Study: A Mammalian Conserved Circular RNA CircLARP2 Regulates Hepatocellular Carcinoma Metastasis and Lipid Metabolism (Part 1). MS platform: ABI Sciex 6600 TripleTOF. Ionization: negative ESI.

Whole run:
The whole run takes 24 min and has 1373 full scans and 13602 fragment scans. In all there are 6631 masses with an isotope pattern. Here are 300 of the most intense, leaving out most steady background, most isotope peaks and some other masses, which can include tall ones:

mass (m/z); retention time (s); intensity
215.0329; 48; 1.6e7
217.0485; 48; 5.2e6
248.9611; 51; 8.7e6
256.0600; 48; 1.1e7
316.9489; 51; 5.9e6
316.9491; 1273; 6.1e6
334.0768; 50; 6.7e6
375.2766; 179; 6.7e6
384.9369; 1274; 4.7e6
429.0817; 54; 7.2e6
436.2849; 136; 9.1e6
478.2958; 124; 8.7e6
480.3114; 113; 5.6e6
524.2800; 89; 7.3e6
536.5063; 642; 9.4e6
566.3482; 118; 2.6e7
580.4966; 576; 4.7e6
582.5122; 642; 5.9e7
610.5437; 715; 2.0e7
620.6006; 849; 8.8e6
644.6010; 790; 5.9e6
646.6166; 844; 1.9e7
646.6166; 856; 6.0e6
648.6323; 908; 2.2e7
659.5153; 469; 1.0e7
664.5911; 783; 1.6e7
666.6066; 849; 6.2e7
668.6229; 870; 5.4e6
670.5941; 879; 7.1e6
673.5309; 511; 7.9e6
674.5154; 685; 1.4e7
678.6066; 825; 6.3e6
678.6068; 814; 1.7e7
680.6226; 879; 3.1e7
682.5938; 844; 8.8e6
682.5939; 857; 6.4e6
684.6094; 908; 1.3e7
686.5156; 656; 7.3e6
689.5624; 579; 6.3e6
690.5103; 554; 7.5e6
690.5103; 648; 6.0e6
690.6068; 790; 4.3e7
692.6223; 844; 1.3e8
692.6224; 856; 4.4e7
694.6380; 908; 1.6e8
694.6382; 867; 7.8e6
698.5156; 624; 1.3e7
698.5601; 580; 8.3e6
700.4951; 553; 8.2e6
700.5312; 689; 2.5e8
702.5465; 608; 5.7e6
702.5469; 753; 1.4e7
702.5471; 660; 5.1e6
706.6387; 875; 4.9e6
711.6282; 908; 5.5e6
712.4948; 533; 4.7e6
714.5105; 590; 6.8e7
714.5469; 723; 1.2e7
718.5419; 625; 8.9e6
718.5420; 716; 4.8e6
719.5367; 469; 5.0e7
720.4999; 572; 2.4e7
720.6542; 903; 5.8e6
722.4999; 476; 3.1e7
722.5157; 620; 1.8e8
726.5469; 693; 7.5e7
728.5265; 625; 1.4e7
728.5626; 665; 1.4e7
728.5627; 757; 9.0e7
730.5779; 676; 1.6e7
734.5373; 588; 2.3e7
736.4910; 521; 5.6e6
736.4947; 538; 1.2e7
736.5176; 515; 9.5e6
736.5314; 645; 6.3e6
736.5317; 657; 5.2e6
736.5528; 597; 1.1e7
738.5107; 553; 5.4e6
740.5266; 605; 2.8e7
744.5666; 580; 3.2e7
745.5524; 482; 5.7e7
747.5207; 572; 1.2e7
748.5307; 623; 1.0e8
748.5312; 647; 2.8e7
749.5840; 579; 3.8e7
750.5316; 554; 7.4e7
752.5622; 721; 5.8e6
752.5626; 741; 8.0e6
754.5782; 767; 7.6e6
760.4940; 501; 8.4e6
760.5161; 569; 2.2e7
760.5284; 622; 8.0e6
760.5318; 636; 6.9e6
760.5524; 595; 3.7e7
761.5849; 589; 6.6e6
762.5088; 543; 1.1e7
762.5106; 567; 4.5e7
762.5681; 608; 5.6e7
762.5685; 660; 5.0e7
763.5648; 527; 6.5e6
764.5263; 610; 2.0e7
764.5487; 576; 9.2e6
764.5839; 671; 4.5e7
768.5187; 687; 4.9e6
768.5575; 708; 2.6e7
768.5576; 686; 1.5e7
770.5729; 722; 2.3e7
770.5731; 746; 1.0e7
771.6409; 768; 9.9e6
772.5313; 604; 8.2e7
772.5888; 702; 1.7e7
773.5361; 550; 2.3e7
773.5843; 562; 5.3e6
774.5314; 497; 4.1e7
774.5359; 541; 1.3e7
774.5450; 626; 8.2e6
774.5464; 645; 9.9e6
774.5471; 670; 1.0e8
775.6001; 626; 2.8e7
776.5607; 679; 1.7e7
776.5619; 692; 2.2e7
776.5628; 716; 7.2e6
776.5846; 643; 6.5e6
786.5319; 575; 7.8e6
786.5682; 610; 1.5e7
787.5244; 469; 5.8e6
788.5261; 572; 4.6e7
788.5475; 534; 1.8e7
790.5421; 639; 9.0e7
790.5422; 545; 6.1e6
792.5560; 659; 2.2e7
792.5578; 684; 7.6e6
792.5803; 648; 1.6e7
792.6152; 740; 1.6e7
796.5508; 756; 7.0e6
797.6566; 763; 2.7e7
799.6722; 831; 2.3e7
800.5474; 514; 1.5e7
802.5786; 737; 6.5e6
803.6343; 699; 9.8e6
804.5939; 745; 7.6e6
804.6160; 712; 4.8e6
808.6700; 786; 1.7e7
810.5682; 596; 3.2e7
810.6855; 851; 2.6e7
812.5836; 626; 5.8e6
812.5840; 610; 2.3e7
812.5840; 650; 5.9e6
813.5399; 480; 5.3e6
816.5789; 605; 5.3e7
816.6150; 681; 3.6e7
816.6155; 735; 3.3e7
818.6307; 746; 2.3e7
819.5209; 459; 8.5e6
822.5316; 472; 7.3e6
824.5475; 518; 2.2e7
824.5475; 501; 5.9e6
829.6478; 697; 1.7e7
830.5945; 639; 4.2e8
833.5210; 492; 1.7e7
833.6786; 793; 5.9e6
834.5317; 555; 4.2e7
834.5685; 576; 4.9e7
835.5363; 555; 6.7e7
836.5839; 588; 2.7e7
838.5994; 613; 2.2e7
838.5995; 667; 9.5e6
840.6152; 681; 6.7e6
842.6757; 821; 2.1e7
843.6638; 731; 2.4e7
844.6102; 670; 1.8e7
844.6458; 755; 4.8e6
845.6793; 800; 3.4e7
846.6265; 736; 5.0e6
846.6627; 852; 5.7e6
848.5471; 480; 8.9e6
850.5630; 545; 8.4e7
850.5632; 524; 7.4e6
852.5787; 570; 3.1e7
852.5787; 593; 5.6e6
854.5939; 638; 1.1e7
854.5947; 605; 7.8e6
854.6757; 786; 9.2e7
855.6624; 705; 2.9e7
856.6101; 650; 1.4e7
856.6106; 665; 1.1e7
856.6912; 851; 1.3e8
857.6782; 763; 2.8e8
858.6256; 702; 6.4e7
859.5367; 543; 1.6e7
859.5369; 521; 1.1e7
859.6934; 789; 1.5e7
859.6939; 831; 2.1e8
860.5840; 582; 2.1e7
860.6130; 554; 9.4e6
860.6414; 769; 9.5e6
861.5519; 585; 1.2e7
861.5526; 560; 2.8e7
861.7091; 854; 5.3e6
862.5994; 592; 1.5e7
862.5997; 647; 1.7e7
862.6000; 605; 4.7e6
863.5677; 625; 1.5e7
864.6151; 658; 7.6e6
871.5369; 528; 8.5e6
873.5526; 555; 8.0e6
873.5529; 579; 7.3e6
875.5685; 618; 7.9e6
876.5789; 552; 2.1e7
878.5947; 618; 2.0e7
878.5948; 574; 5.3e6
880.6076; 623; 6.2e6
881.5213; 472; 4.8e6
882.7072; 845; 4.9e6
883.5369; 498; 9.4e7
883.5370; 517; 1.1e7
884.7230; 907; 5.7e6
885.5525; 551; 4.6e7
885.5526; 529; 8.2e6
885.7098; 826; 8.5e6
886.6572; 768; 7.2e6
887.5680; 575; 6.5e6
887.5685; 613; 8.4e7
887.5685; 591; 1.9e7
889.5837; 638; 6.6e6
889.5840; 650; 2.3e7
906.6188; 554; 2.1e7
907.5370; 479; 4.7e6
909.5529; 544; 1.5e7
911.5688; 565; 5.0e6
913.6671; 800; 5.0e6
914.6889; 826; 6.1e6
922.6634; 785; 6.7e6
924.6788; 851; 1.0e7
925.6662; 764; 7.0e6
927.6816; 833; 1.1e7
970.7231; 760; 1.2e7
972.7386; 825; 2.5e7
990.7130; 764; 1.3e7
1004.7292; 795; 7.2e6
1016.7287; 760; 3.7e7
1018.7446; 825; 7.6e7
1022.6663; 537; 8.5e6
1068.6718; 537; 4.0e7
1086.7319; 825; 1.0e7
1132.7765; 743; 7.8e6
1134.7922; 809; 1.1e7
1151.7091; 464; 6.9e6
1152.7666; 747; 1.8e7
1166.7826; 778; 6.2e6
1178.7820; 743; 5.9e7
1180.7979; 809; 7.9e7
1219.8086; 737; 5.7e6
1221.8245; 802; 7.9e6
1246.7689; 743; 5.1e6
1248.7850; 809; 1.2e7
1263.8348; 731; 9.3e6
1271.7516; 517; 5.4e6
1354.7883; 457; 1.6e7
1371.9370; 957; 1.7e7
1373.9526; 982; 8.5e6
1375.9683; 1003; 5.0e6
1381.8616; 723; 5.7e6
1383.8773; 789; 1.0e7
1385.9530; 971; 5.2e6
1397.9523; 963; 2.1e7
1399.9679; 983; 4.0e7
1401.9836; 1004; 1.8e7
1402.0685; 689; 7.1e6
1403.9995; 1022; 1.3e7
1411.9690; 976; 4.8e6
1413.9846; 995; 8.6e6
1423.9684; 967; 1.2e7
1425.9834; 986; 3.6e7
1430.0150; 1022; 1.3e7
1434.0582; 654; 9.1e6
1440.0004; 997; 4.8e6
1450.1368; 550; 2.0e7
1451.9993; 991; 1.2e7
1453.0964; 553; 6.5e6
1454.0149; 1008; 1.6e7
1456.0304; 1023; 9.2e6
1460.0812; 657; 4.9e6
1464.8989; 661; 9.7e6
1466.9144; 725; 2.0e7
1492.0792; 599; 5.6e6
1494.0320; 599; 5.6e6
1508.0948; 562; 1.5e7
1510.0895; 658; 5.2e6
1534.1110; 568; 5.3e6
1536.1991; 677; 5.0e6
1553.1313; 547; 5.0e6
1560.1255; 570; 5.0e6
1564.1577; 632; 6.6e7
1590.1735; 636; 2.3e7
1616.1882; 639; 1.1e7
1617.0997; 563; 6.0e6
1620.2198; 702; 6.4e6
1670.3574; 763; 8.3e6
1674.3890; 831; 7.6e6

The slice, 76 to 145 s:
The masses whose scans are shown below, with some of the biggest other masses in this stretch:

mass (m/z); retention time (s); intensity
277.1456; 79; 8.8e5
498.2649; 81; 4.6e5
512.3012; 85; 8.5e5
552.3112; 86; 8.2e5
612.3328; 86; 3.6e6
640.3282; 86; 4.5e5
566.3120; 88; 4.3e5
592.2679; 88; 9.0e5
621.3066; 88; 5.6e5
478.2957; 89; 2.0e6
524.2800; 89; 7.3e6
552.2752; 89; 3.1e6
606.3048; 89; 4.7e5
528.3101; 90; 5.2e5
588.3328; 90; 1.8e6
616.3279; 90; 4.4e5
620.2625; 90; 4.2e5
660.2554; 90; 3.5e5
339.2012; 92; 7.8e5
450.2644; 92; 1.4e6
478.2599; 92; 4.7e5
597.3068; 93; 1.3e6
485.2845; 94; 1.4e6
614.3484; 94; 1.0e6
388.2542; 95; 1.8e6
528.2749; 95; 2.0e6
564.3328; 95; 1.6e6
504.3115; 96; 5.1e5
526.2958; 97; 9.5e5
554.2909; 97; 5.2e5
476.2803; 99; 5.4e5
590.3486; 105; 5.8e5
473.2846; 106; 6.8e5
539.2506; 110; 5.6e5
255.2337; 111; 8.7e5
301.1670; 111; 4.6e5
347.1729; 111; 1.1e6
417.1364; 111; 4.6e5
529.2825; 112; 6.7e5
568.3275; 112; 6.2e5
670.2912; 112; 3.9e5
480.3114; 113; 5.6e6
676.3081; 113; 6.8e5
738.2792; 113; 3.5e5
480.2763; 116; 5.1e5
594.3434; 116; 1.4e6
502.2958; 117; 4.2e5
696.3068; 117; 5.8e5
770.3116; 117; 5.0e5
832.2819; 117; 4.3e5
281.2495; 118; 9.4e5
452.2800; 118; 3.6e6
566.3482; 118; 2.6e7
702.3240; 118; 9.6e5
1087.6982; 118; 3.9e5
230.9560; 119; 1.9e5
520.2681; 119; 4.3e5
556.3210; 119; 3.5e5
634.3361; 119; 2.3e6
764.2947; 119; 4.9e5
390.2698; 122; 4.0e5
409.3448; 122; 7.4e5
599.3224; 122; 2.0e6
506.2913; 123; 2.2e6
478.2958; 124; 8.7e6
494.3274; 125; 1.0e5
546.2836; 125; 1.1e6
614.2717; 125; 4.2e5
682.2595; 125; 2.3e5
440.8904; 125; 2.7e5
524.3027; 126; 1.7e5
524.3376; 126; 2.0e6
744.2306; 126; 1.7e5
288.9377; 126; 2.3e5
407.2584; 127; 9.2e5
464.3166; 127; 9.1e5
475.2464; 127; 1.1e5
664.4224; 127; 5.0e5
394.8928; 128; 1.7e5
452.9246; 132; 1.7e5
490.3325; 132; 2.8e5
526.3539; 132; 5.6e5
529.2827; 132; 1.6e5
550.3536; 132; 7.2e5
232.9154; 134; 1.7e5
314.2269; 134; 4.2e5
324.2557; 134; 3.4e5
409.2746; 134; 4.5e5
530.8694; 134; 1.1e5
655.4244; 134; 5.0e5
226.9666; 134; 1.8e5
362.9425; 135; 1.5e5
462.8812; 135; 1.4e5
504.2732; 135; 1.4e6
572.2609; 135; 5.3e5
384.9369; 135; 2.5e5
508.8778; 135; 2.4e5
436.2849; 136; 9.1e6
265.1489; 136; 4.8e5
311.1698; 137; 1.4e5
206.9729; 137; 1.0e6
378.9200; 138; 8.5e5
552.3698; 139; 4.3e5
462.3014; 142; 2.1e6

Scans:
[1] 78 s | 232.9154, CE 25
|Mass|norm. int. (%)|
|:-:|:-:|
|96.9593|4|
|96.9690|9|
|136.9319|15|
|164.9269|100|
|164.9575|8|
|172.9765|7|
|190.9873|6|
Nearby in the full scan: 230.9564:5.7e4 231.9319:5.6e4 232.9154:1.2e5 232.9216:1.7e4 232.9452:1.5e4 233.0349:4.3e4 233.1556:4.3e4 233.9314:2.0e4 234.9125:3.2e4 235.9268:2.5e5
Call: Likely inorganic or metal-containing ion.

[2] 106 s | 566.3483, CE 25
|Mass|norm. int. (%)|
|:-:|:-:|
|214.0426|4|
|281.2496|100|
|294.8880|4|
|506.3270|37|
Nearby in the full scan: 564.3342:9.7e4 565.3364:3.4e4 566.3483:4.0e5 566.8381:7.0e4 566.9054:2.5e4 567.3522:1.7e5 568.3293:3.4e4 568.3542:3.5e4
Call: Lipid: LPC 18:1 (C26H52NO7P, [M+HCOO]-).
Peak formulas, by exact mass:
m/z 281.2496 C18H33O2-
m/z 506.3270 C25H49NO7P- loss of C2H4O2

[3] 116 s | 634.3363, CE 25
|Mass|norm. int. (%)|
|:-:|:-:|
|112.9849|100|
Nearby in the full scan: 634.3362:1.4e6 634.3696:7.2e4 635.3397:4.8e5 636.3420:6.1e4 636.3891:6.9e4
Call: Appears at about the same time as scan 2, and the two masses fit one molecule, C26H52NO7P, as [M+HCOO]- there and [M+HCOO+HCOONa]- here. That would make the ion C28H54NNaO11P-.

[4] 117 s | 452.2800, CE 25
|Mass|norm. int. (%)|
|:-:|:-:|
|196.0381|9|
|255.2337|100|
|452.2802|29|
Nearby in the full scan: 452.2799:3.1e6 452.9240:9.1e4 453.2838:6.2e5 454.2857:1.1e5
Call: Probably LPE 16:0, C21H44NO7P, as [M-H]-.
Peak formulas, by exact mass:
m/z 196.0381 C5H11NO5P-
m/z 255.2337 C16H31O2-
m/z 452.2802 C21H43NO7P- precursor

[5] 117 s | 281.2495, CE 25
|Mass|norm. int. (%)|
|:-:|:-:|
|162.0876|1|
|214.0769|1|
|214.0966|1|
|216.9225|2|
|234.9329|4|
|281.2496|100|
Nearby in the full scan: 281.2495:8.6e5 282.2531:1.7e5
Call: Ion formula C18H33O2-; adduct and structure open. May be an in-source fragment.

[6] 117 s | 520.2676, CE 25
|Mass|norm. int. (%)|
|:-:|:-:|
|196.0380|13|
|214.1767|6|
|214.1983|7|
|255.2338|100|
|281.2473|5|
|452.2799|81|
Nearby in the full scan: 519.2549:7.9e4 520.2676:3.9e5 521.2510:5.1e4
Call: Appears at about the same time as scan 4, and together they fit one molecule, C21H44NO7P, as [M-H]- there and [M-H+HCOONa]- here. A weak lead: LPE 16:0, C21H44NO7P, [M-H+HCOONa]-. Another ion of the same compound would help confirm this.
Peak formulas, by exact mass:
m/z 255.2338 C16H31O2-
m/z 281.2473 C16H34NaO2-
m/z 452.2799 C21H43NO7P- loss of CHNaO2

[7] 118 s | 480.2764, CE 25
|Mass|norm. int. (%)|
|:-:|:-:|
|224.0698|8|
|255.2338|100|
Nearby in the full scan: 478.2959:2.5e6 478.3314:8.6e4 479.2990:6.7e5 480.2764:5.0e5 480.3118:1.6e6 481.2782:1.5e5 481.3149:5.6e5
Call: Ion C22H43NO8P-, likely [M-H]- of C22H44NO8P; structure open. Likely class: Glycerophospholipids. The spectrum may be mixed.
Peak formulas, by exact mass:
m/z 224.0698 C7H15NO5P-
m/z 255.2338 C16H31O2-
Candidates for C22H44NO8P [M-H]-, with the chance of each:
CCCCCCCCCCCCCCCC(=O)OCC(COP(=O)(O)OCCN)OC=O (in silico): 0.10
1,2-diheptanoyl-glycero-3-phosphocholine, CCCCCCC(=O)OCC(COP(=O)([O-])OCC[N+](C)(C)C)OC(=O)CCCCCC: 0.09
not listed: 0.81

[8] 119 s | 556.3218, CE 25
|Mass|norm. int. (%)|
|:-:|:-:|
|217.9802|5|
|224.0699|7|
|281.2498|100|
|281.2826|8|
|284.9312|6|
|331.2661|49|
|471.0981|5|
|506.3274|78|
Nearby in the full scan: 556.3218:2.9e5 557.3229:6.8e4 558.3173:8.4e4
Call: This mass peaks at the same time as that of scan 2, and together they fit one molecule, C26H52NO7P, as [M+HCOO]- there and [M+Cl]- here. A weak lead: LPC 18:1, C26H52NO7P, [M+Cl]-.
Peak formulas, by exact mass:
m/z 281.2498 C18H33O2-

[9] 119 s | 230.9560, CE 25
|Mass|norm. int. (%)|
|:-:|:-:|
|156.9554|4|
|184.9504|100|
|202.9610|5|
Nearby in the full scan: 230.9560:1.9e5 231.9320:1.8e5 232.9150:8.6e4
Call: Likely inorganic or metal-containing ion.

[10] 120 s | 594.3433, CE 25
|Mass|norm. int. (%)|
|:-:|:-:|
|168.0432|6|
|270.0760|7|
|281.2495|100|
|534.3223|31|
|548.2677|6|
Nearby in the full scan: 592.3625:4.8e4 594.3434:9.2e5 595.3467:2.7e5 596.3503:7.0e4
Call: Ion formula C28H53NO10P-; adduct and structure open. Likely class: Glycerophospholipids.
Peak formulas, by exact mass:
m/z 168.0432 C4H11NO4P-
m/z 270.0760 C8H17NO7P-
m/z 281.2495 C18H33O2-
m/z 534.3223 C26H49NO8P- loss of C2H4O2
Candidates for C27H53NO8P [M+HCOO]-, with the chance of each:
CCCCCCCCC=CCCCCCCCC(=O)OCC(COP(=O)(O)OCC[N+](C)(C)C)OC=O: 0.23
CCCCCCCCC=CCCCCCCCC(=O)OC(COC=O)COP(=O)(O)OCC[N+](C)(C)C: 0.08
not listed: 0.69

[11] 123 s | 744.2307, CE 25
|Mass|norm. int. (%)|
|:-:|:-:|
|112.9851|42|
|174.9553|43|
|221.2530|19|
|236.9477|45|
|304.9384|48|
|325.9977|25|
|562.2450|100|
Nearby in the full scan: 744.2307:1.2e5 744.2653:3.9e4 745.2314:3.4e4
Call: No annotation.

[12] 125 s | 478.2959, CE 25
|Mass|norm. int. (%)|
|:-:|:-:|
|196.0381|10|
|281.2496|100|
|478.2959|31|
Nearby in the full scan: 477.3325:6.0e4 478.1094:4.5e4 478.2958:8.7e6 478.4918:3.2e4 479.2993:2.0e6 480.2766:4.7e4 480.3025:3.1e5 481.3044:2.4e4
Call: Level 3: LPE 18:1 | C23H46NO7P | [M-H]-. Double-bond position and branching are not determined.
Peak formulas, by exact mass:
m/z 196.0381 C5H11NO5P-
m/z 281.2496 C18H33O2-
m/z 478.2959 C23H45NO7P- precursor

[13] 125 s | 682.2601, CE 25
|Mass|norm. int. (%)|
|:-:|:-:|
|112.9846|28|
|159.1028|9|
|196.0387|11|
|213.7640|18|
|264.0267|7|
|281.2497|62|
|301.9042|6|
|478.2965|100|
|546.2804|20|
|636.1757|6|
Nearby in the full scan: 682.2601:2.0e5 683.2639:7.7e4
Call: Precursor ion composition C29H39F2N7O8P-; no structure assigned.
Peak formulas, by exact mass:
m/z 159.1028 C8H15O3-
m/z 281.2497 C18H33O2-
m/z 478.2965 C23H37FN7O3-

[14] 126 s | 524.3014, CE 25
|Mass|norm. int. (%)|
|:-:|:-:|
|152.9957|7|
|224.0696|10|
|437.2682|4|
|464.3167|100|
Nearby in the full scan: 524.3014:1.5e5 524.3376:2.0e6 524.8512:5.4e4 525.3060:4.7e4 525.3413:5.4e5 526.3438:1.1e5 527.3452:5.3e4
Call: Appears at about the same time as scan 12, and together they fit one molecule, C23H46NO7P, as [M-H]- there and [M+HCOO]- here. That would make the ion C24H47NO9P-.
Peak formulas, by exact mass:
m/z 152.9957 C3H6O5P-
m/z 224.0696 C7H15NO5P-
m/z 437.2682 C21H42O7P- loss of C3H5NO2

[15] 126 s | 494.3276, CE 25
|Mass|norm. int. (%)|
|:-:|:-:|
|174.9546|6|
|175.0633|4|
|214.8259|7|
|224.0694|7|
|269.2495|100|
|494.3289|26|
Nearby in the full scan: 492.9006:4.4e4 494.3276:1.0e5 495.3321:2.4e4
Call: Ion formula probably C24H49NO7P-.
Peak formulas, by exact mass:
m/z 224.0694 C7H15NO5P-
m/z 269.2495 C17H33O2-
m/z 494.3289 C24H49NO7P- precursor

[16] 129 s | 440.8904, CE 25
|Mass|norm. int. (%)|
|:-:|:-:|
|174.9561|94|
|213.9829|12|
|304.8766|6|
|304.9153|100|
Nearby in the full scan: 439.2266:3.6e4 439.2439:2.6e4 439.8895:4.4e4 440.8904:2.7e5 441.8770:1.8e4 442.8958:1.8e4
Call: Likely inorganic or metal-containing ion. This scan alone may not settle the call.

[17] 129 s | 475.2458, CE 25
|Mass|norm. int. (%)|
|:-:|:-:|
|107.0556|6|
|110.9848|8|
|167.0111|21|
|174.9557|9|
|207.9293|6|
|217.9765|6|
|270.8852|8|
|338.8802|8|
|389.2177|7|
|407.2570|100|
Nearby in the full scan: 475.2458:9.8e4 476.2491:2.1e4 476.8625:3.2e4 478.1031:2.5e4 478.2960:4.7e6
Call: Ion formula probably C21H41NaO8P-. Another ion of the same compound would help confirm this.
Peak formulas, by exact mass:
m/z 407.2570 C20H40O6P- loss of CHNaO2

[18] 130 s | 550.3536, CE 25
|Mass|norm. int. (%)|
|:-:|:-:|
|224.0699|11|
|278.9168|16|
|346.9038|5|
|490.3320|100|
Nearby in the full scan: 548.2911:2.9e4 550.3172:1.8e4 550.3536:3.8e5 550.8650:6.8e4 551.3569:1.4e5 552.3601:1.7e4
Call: A weak lead: LPC O-18:2, C26H52NO6P, [M+HCOO]-.
Peak formulas, by exact mass:
m/z 224.0699 C7H15NO5P-
m/z 490.3320 C25H49NO6P- loss of C2H4O2

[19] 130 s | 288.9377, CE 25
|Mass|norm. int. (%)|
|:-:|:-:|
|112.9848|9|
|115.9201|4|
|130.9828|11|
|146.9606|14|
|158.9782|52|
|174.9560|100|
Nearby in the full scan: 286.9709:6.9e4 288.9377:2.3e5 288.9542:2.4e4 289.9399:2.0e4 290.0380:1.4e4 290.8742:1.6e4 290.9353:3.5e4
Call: Likely inorganic or metal-containing ion.

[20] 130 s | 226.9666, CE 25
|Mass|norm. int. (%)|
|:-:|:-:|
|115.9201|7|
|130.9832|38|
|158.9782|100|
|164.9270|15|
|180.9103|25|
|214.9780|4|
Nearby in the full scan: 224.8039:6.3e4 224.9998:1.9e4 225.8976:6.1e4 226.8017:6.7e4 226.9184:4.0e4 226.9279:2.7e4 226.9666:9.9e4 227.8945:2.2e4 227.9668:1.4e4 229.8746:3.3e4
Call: Likely inorganic or metal-containing ion. The spectrum may be mixed.

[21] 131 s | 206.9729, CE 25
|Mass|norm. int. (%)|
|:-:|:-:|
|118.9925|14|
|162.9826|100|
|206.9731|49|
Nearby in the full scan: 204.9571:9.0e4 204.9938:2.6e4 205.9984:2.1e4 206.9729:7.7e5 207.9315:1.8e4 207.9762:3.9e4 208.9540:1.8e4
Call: Likely inorganic or metal-containing ion.

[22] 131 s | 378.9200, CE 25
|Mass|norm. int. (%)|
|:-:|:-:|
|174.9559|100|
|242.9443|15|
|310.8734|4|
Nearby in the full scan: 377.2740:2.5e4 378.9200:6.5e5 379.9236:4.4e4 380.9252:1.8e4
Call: Likely inorganic or metal-containing ion.

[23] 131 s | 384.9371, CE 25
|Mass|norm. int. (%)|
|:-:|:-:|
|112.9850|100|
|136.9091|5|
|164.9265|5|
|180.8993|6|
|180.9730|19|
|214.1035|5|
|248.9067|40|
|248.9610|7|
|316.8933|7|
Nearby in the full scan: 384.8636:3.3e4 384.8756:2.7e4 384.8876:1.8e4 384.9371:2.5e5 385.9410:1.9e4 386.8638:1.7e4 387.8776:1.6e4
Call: Likely inorganic or metal-containing ion.

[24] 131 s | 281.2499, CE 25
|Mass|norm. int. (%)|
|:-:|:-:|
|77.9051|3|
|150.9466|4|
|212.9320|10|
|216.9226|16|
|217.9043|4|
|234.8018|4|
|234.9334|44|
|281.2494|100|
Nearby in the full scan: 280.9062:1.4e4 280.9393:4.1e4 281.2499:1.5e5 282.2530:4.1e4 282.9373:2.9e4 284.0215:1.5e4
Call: Ion formula C18H33O2-; adduct and structure open. May be an in-source fragment.

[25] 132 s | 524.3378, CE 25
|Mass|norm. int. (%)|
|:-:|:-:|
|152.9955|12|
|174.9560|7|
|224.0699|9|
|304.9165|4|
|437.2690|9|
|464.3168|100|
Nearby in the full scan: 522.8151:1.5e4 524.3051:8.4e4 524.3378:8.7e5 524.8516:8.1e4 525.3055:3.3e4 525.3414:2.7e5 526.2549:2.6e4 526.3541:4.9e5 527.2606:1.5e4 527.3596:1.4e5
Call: Ion C25H51NO8P-, likely [M+HCOO]- of C24H50NO6P; structure open. Likely class: Glycerophospholipids.
Peak formulas, by exact mass:
m/z 152.9955 C3H6O5P-
m/z 224.0699 C7H15NO5P-
m/z 437.2690 C21H42O7P- loss of C4H9NO
m/z 464.3168 C23H47NO6P- loss of C2H4O2

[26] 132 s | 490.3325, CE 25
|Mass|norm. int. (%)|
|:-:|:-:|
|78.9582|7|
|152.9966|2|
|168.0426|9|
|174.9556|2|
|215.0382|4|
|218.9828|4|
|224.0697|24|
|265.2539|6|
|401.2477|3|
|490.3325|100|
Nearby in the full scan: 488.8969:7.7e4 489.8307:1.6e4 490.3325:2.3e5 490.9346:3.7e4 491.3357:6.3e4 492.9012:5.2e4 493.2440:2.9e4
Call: Comes out with scan 18, which has this ion among its fragments, so it may be a piece broken off in the ion source. From this scan alone: Ion formula C25H49NO6P-; adduct and structure open. Likely class: Glycerophospholipids.
Peak formulas, by exact mass:
m/z 152.9966 C3H6O5P-
m/z 224.0697 C7H15NO5P-
m/z 265.2539 C18H33O-
m/z 401.2477 C21H38O5P- loss of C4H11NO
m/z 490.3325 C25H49NO6P- precursor

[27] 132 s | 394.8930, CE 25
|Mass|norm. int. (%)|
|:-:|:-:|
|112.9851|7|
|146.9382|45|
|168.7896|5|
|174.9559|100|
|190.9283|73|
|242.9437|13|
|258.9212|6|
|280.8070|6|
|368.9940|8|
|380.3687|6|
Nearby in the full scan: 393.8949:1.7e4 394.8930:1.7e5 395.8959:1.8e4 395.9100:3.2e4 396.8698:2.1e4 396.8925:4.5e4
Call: Likely inorganic or metal-containing ion.

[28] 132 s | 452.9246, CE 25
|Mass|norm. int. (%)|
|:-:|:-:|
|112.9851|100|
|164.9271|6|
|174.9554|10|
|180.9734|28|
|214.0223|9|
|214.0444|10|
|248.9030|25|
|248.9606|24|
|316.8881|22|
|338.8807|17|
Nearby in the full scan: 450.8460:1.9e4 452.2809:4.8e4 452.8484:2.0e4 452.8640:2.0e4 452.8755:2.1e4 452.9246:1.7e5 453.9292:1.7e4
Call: Likely inorganic or metal-containing ion.

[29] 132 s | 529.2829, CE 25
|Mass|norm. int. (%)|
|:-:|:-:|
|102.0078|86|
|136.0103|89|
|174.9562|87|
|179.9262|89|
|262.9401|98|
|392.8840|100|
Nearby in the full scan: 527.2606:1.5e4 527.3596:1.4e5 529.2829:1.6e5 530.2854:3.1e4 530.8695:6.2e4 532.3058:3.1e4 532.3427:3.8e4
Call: Ion formula probably C30H41O8-. This scan alone may not settle the call. Much of the strong signal is not assigned to this ion.

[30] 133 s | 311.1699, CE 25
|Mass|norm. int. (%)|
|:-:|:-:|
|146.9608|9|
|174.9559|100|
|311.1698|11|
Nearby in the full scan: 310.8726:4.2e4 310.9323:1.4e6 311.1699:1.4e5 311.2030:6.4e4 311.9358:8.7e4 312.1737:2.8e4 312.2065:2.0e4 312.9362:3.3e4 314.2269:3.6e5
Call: Ion formula probably C17H27O3S-. This spectrum alone may not be enough to confirm it. Much of the strong signal is not assigned to this ion. The spectrum may be mixed.

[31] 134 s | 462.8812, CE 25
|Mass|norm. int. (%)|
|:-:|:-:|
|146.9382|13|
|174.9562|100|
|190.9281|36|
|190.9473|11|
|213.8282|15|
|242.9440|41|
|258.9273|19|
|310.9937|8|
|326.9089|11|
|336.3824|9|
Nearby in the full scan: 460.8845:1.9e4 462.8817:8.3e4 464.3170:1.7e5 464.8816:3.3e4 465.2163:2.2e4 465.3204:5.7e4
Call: Likely inorganic or metal-containing ion.

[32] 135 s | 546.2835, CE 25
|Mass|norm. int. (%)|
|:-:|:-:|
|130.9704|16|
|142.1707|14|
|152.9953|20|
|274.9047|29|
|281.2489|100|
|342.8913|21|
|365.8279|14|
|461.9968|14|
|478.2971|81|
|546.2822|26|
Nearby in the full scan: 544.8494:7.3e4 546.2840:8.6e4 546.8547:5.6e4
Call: Appears at about the same time as scan 12, and together they fit one molecule, C23H46NO7P, as [M-H]- there and [M-H+HCOONa]- here. That would make the ion C24H46NNaO9P-.

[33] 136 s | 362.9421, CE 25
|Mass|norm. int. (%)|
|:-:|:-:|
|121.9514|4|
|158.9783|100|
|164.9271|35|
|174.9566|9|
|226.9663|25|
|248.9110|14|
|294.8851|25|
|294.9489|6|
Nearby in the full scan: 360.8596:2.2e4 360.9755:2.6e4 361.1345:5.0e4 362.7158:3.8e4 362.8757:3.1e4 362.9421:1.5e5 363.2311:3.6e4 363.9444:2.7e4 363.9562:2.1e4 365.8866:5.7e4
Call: Likely inorganic or metal-containing ion.

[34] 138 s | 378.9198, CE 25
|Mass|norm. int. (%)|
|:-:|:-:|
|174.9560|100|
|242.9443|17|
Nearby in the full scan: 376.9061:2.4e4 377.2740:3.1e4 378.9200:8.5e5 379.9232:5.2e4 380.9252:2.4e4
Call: Likely inorganic or metal-containing ion.

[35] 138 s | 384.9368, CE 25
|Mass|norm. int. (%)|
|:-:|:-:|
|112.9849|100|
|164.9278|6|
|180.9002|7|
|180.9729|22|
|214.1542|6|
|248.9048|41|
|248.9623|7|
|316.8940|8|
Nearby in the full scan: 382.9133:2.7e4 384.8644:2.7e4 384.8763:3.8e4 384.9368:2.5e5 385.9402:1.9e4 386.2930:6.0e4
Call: Likely inorganic or metal-containing ion.

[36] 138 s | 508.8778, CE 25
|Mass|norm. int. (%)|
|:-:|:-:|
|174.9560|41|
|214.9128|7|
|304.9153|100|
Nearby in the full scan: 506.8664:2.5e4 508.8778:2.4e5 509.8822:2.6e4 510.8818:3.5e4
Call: Likely inorganic or metal-containing ion.

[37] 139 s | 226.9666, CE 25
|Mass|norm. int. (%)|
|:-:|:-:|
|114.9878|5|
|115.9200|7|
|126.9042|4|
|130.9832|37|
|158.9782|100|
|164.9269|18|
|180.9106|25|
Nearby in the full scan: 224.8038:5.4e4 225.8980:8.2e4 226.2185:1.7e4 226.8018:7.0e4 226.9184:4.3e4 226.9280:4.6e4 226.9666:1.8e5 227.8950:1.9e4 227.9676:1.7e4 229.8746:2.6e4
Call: Likely inorganic or metal-containing ion.

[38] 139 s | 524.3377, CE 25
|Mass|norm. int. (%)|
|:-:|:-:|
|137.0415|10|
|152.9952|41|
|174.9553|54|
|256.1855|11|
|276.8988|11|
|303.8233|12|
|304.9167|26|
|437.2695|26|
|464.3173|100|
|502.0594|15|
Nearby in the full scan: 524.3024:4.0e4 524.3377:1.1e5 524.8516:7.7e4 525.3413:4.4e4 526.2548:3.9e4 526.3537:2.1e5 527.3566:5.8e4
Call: Ion formula C25H51NO8P-; adduct and structure open. This scan alone may not settle the call.

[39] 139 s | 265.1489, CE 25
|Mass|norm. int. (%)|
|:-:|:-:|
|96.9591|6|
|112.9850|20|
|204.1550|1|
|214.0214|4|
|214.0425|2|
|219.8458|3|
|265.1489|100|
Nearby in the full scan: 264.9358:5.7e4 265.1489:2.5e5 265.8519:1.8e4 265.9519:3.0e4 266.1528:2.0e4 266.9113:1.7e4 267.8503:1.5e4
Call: Ion formula probably C12H25O4S-. This scan alone may not settle the call.

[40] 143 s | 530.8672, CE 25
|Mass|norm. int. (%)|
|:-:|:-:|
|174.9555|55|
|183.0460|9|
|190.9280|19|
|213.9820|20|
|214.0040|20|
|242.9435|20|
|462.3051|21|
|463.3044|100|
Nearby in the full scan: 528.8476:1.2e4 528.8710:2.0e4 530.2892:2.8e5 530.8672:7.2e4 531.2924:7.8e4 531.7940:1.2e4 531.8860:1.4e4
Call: Likely inorganic or metal-containing ion. The spectrum may be mixed.

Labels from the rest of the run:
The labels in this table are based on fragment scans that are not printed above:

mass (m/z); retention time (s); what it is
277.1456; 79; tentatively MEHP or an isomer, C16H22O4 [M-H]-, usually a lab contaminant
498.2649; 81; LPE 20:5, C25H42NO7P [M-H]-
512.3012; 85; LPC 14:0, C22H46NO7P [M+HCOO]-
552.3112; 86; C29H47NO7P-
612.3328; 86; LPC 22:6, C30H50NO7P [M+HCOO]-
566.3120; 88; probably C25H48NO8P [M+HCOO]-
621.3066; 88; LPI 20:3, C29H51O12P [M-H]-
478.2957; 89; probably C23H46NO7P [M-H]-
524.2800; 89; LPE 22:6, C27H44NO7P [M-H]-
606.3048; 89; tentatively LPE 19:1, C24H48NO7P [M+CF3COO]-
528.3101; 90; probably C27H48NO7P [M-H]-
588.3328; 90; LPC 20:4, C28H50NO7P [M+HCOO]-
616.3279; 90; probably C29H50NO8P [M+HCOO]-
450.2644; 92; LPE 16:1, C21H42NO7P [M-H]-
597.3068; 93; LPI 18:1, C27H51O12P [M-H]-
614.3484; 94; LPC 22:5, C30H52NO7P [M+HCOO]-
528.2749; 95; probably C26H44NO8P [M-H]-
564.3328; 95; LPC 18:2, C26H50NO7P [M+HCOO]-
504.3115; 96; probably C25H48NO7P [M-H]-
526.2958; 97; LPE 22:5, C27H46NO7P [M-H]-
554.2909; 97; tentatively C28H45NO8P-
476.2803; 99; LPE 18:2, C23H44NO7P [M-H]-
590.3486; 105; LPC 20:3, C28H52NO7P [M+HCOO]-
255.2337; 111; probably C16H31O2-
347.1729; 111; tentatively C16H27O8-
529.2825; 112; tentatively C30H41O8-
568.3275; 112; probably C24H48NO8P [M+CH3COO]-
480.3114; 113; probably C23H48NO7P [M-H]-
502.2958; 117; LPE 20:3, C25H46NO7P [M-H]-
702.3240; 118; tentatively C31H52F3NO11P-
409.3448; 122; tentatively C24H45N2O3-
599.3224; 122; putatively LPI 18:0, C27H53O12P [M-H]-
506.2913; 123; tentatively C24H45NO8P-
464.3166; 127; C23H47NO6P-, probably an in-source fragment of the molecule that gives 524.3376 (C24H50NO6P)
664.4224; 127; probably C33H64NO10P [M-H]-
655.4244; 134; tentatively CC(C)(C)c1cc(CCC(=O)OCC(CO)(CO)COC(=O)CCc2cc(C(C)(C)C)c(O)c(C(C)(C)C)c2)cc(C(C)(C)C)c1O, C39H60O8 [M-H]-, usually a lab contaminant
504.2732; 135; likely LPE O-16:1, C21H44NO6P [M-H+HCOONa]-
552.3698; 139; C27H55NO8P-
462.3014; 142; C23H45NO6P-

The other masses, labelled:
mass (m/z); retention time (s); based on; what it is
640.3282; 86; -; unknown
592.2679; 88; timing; probably [M-H+HCOONa]- of the molecule that gives 524.2800 (LPE 22:6)
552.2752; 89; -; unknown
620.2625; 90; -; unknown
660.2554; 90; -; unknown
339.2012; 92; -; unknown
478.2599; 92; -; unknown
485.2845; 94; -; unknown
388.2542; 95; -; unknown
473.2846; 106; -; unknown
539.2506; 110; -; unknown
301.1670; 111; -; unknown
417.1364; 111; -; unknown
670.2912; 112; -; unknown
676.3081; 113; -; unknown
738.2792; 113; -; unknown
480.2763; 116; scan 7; probably C22H44NO8P [M-H]- (the spectrum may be mixed)
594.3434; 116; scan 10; C28H53NO10P-
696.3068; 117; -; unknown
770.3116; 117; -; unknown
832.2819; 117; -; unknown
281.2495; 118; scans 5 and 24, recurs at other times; probably C18H33O2- (perhaps background, or a peak's tail)
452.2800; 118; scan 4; likely LPE 16:0, C21H44NO7P [M-H]-
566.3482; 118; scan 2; LPC 18:1, C26H52NO7P [M+HCOO]-
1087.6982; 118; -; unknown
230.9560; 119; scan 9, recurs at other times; probably an inorganic or metal-containing ion (perhaps background, or a peak's tail)
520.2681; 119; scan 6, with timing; probably [M-H+HCOONa]- of the molecule that gives 452.2800 (likely LPE 16:0)
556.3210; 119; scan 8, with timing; probably [M+Cl]- of the molecule that gives 566.3482 (LPC 18:1)
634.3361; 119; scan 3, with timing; probably [M+HCOO+HCOONa]- of the molecule that gives 566.3482 (LPC 18:1)
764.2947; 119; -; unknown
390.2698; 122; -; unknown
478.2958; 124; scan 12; LPE 18:1, C23H46NO7P [M-H]-
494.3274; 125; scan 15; tentatively C24H49NO7P-
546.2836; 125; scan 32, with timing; probably [M-H+HCOONa]- of the molecule that gives 478.2958 (LPE 18:1)
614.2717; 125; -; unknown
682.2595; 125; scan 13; C29H39F2N7O8P-
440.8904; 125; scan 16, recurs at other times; probably an inorganic or metal-containing ion (perhaps background, or a peak's tail)
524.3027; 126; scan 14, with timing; probably [M+HCOO]- of the molecule that gives 478.2958 (LPE 18:1)
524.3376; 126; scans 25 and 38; probably C24H50NO6P [M+HCOO]-
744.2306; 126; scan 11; unknown
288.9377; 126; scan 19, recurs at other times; probably an inorganic or metal-containing ion (perhaps background, or a peak's tail)
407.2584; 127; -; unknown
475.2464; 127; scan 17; tentatively C21H41NaO8P-
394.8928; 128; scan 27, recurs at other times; probably an inorganic or metal-containing ion (perhaps background, or a peak's tail)
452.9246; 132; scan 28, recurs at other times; probably an inorganic or metal-containing ion (perhaps background, or a peak's tail)
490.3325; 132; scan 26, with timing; C25H49NO6P-, probably an in-source fragment of the molecule that gives 550.3536 (tentatively LPC O-18:2)
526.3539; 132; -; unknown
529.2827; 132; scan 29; tentatively C30H41O8- (the spectrum may be mixed)
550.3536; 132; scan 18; tentatively LPC O-18:2, C26H52NO6P [M+HCOO]-
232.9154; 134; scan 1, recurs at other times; probably an inorganic or metal-containing ion (perhaps background, or a peak's tail)
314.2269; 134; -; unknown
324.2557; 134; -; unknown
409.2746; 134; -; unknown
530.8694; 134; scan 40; probably an inorganic or metal-containing ion
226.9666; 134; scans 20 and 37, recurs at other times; probably an inorganic or metal-containing ion (perhaps background, or a peak's tail)
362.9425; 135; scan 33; probably an inorganic or metal-containing ion
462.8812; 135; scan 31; probably an inorganic or metal-containing ion
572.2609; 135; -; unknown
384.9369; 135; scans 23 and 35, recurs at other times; probably an inorganic or metal-containing ion (perhaps background, or a peak's tail)
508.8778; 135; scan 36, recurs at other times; probably an inorganic or metal-containing ion (perhaps background, or a peak's tail)
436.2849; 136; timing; probably [M-H]- of the molecule that gives 504.2732 (likely LPE O-16:1)
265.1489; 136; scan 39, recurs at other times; tentatively C12H25O4S- (perhaps background, or a peak's tail)
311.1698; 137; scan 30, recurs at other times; tentatively C17H27O3S- (the spectrum may be mixed) (perhaps background, or a peak's tail)
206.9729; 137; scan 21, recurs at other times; probably an inorganic or metal-containing ion (perhaps background, or a peak's tail)
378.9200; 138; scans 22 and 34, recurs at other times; probably an inorganic or metal-containing ion (perhaps background, or a peak's tail)

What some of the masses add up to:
- At 89 s, 2 masses probably come from one molecule, LPE 22:6 (C27H44NO7P): 524.2800 [M-H]- and 592.2679 [M-H+HCOONa]-.
- At 118 s, 3 masses probably come from one molecule, LPC 18:1 (C26H52NO7P): 566.3482 [M+HCOO]-, 556.3210 [M+Cl]- and 634.3361 [M+HCOO+HCOONa]-.
- At 118 s, 2 masses probably come from one molecule, likely LPE 16:0 (C21H44NO7P): 452.2800 [M-H]- and 520.2681 [M-H+HCOONa]-.
- At 124 s, 3 masses probably come from one molecule, LPE 18:1 (C23H46NO7P): 478.2958 [M-H]-, 524.3027 [M+HCOO]- and 546.2836 [M-H+HCOONa]-.
- At 126 s, 2 masses probably come from one molecule, C24H50NO6P: 524.3376 [M+HCOO]- and 464.3166 fragment.
- At 132 s, 2 masses probably come from one molecule, tentatively LPC O-18:2 (C26H52NO6P): 550.3536 [M+HCOO]- and 490.3325 fragment.
- At 135 s, 2 masses probably come from one molecule, likely LPE O-16:1 (C21H44NO6P): 504.2732 [M-H+HCOONa]- and 436.2849 [M-H]-.